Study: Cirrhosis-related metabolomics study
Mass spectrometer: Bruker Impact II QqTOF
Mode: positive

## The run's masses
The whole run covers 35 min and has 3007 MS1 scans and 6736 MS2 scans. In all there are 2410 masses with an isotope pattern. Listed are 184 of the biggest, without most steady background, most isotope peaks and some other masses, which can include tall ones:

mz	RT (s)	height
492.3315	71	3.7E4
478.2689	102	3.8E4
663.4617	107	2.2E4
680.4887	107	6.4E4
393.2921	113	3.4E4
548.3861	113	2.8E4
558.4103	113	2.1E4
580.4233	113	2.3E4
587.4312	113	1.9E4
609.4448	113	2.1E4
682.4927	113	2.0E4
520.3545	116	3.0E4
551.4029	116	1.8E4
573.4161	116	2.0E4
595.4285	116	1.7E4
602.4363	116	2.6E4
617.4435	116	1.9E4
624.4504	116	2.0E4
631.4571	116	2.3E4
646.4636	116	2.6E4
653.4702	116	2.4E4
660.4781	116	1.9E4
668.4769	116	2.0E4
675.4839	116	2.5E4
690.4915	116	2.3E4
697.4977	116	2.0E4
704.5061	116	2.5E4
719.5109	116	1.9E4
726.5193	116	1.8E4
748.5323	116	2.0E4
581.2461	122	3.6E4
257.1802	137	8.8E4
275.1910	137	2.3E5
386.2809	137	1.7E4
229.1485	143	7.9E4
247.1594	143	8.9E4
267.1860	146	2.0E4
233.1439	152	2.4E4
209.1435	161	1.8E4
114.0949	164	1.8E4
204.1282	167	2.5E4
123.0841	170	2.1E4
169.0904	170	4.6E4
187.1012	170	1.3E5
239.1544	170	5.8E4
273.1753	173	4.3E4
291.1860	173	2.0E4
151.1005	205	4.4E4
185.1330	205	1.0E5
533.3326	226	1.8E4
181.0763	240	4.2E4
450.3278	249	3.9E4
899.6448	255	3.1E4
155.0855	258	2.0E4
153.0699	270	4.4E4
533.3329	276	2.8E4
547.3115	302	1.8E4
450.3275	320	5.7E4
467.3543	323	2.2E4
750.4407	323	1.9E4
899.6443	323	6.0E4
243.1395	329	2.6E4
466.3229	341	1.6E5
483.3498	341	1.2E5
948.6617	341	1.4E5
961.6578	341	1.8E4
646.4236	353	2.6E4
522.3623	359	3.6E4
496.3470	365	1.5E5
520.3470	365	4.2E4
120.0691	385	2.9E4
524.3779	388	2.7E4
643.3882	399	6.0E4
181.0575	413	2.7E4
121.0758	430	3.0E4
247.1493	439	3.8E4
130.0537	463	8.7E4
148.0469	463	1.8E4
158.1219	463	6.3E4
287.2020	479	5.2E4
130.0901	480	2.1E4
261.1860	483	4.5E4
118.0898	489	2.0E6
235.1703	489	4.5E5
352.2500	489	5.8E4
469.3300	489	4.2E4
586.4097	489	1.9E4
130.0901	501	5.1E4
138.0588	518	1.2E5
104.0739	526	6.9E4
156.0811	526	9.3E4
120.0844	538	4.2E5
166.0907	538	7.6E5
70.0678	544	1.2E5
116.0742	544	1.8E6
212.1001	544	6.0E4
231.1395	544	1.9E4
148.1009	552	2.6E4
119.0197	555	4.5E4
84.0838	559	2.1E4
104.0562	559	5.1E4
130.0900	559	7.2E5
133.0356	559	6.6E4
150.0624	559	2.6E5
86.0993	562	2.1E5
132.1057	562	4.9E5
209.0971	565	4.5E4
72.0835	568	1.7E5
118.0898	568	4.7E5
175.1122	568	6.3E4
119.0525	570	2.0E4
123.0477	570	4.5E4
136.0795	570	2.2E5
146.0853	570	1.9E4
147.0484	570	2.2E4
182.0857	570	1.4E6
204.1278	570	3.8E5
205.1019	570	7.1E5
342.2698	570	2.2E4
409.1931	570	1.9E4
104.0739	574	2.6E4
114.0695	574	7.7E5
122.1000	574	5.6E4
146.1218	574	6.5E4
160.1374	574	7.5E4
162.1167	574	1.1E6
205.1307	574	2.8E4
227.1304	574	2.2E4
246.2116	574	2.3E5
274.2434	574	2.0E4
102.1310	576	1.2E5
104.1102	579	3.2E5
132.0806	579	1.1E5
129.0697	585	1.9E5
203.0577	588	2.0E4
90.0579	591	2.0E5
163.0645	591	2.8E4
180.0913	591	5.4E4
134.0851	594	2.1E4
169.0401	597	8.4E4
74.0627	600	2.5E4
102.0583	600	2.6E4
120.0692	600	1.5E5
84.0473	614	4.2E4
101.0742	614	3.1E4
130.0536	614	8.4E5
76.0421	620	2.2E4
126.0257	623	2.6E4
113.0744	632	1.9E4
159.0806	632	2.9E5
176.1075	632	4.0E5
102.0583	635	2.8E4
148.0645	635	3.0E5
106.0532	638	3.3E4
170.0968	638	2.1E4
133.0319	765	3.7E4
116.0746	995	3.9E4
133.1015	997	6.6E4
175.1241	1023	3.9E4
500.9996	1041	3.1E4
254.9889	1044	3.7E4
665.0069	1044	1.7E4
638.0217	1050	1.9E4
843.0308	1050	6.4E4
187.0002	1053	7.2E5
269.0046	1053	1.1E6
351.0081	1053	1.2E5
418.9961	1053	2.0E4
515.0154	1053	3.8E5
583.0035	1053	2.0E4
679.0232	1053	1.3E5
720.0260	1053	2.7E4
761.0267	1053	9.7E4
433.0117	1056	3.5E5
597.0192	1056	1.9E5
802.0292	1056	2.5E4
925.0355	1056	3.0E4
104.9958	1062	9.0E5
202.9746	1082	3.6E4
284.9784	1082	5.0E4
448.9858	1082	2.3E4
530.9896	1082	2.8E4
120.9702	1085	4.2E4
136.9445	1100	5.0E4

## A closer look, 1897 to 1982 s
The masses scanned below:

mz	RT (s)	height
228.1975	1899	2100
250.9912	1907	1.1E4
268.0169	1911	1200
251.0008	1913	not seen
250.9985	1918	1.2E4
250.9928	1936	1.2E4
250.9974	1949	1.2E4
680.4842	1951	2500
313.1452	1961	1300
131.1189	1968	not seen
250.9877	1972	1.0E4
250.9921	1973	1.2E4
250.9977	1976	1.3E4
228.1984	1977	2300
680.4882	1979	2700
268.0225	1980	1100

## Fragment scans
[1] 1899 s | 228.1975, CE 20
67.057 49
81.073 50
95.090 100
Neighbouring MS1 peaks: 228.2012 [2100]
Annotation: Tentative composition C13H26NO2+. A better scan would help confirm this. Much of the strong signal is not assigned to this ion.

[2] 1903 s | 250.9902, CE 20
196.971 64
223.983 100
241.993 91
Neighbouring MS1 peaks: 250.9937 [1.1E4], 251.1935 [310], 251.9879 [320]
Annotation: Reads as inorganic or metal-containing ion. Estimated probability 0.80.

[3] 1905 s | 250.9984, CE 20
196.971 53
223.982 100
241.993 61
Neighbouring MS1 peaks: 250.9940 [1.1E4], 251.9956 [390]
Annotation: Reads as inorganic or metal-containing ion. A better scan would help confirm this. Estimated probability 0.78.

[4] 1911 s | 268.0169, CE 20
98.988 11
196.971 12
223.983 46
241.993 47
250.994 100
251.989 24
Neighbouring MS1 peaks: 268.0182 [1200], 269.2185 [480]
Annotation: Reads as inorganic or metal-containing ion. A better scan would help confirm this. Estimated probability 0.78.

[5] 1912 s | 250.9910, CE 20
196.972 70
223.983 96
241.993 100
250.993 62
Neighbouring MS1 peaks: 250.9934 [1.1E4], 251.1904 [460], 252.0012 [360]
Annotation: Reads as inorganic or metal-containing ion. Estimated probability 0.80.

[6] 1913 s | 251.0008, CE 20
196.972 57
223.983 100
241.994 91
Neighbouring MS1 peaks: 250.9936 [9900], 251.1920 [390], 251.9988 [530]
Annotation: Reads as inorganic or metal-containing ion. A better scan would help confirm this. Estimated probability 0.78.

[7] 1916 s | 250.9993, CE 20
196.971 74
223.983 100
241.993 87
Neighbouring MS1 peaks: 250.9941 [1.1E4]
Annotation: Reads as inorganic or metal-containing ion. A better scan would help confirm this. Estimated probability 0.78.

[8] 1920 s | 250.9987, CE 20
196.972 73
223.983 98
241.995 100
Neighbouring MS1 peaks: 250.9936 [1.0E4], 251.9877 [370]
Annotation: Reads as inorganic or metal-containing ion. A better scan would help confirm this. Estimated probability 0.78.

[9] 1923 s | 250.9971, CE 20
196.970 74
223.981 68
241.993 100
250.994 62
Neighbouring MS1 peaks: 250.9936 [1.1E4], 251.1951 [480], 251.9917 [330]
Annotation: Reads as inorganic or metal-containing ion. Estimated probability 0.80.

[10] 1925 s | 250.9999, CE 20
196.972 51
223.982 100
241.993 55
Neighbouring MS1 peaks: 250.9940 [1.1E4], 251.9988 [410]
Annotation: Reads as inorganic or metal-containing ion. A better scan would help confirm this. Estimated probability 0.78.

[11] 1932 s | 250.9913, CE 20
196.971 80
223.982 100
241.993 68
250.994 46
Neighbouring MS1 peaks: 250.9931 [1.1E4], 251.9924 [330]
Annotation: Reads as inorganic or metal-containing ion. Estimated probability 0.80.

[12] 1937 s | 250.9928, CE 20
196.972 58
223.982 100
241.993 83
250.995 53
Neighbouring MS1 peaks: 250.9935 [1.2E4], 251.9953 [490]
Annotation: Reads as inorganic or metal-containing ion. Estimated probability 0.80.

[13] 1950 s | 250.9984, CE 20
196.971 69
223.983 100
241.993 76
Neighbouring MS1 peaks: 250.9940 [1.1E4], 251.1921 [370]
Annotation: Reads as inorganic or metal-containing ion. A better scan would help confirm this. Estimated probability 0.76.

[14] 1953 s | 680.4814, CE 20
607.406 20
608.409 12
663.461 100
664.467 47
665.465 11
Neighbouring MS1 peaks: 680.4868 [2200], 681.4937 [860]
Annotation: [M+NH4]+ of C42H63O4P; a weak lead is Tris(2,4-di-tert-butylphenyl)phosphate, CC(C)(C)c1ccc(OP(=O)(Oc2ccc(C(C)(C)C)cc2C(C)(C)C)Oc2ccc(C(C)(C)C)cc2C(C)(C)C)c(C(C)(C)C)c1 or something close to it. This spectrum alone may not be enough to confirm it. Estimated probability 0.51.
Annotated peaks: m/z 663.461 C42H64O4P+ loss of NH3
Chance of each structure for C42H63O4P [M+NH4]+: 0.34 Tris(2,4-di-tert-butylphenyl)phosphate, CC(C)(C)c1ccc(OP(=O)(Oc2ccc(C(C)(C)C)cc2C(C)(C)C)Oc2ccc(C(C)(C)C)cc2C(C)(C)C)c(C(C)(C)C)c1; 0.66 other

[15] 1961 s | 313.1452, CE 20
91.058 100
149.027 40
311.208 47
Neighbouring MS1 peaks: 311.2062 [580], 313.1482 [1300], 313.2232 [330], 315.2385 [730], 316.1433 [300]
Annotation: Tentative composition C19H21O4+. A better scan would help confirm this. Much of the strong signal is not assigned to this ion.

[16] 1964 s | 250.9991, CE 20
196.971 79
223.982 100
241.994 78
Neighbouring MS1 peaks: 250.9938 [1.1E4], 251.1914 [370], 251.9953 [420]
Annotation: Reads as inorganic or metal-containing ion. A better scan would help confirm this. Estimated probability 0.78.

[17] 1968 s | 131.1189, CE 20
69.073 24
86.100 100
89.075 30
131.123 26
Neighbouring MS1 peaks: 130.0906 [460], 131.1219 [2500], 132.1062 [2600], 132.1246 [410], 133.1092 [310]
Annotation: Tentative composition C6H15N2O+. A better scan would help confirm this. Much of the strong signal is not assigned to this ion.

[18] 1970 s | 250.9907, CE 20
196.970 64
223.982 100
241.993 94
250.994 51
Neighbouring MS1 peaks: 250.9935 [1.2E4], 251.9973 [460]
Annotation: Reads as inorganic or metal-containing ion. Estimated probability 0.80.

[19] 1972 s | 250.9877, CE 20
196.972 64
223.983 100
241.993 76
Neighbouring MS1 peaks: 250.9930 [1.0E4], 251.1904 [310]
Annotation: Reads as inorganic or metal-containing ion. Estimated probability 0.80.

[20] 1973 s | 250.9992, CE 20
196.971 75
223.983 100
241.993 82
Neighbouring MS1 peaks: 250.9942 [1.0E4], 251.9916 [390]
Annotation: Reads as inorganic or metal-containing ion. A better scan would help confirm this. Estimated probability 0.78.

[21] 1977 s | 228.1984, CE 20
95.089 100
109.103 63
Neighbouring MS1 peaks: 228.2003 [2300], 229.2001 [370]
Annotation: Composition C13H26NO2+; not identified further. A better scan would help confirm this. Much of the strong signal is not assigned to this ion.

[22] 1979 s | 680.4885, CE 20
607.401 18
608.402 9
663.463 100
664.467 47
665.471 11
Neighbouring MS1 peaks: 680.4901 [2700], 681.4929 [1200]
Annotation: Tentative composition C42H67NO4P+.

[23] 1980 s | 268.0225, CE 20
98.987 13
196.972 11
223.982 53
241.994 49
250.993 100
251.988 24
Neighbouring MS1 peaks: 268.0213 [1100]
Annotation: Reads as inorganic or metal-containing ion. Estimated probability 0.80.

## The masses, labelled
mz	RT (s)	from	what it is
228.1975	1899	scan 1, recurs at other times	tentatively C13H26NO2+ (the spectrum may be mixed) (perhaps background, or a peak's tail)
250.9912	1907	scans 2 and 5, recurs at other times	probably an inorganic or metal-containing ion (perhaps background, or a peak's tail)
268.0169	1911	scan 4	probably an inorganic or metal-containing ion
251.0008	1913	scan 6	probably an inorganic or metal-containing ion (not in the survey scan, so doubtful)
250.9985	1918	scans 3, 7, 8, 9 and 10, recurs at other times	probably an inorganic or metal-containing ion (perhaps background, or a peak's tail)
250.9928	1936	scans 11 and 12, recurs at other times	probably an inorganic or metal-containing ion (perhaps background, or a peak's tail)
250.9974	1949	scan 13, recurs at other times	probably an inorganic or metal-containing ion (perhaps background, or a peak's tail)
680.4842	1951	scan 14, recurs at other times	tentatively Tris(2,4-di-tert-butylphenyl)phosphate or an isomer, C42H63O4P [M+NH4]+, usually a lab contaminant (perhaps background, or a peak's tail)
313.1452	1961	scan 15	tentatively C19H21O4+ (the spectrum may be mixed)
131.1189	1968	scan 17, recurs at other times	tentatively C6H15N2O+ (the spectrum may be mixed) (not in the survey scan, so doubtful) (perhaps background, or a peak's tail)
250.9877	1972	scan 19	probably an inorganic or metal-containing ion
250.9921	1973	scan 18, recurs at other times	probably an inorganic or metal-containing ion (perhaps background, or a peak's tail)
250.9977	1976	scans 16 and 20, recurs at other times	probably an inorganic or metal-containing ion (perhaps background, or a peak's tail)
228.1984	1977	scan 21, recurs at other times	probably C13H26NO2+ (the spectrum may be mixed) (perhaps background, or a peak's tail)
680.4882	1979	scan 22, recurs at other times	tentatively C42H67NO4P+ (perhaps background, or a peak's tail)
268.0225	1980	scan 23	probably an inorganic or metal-containing ion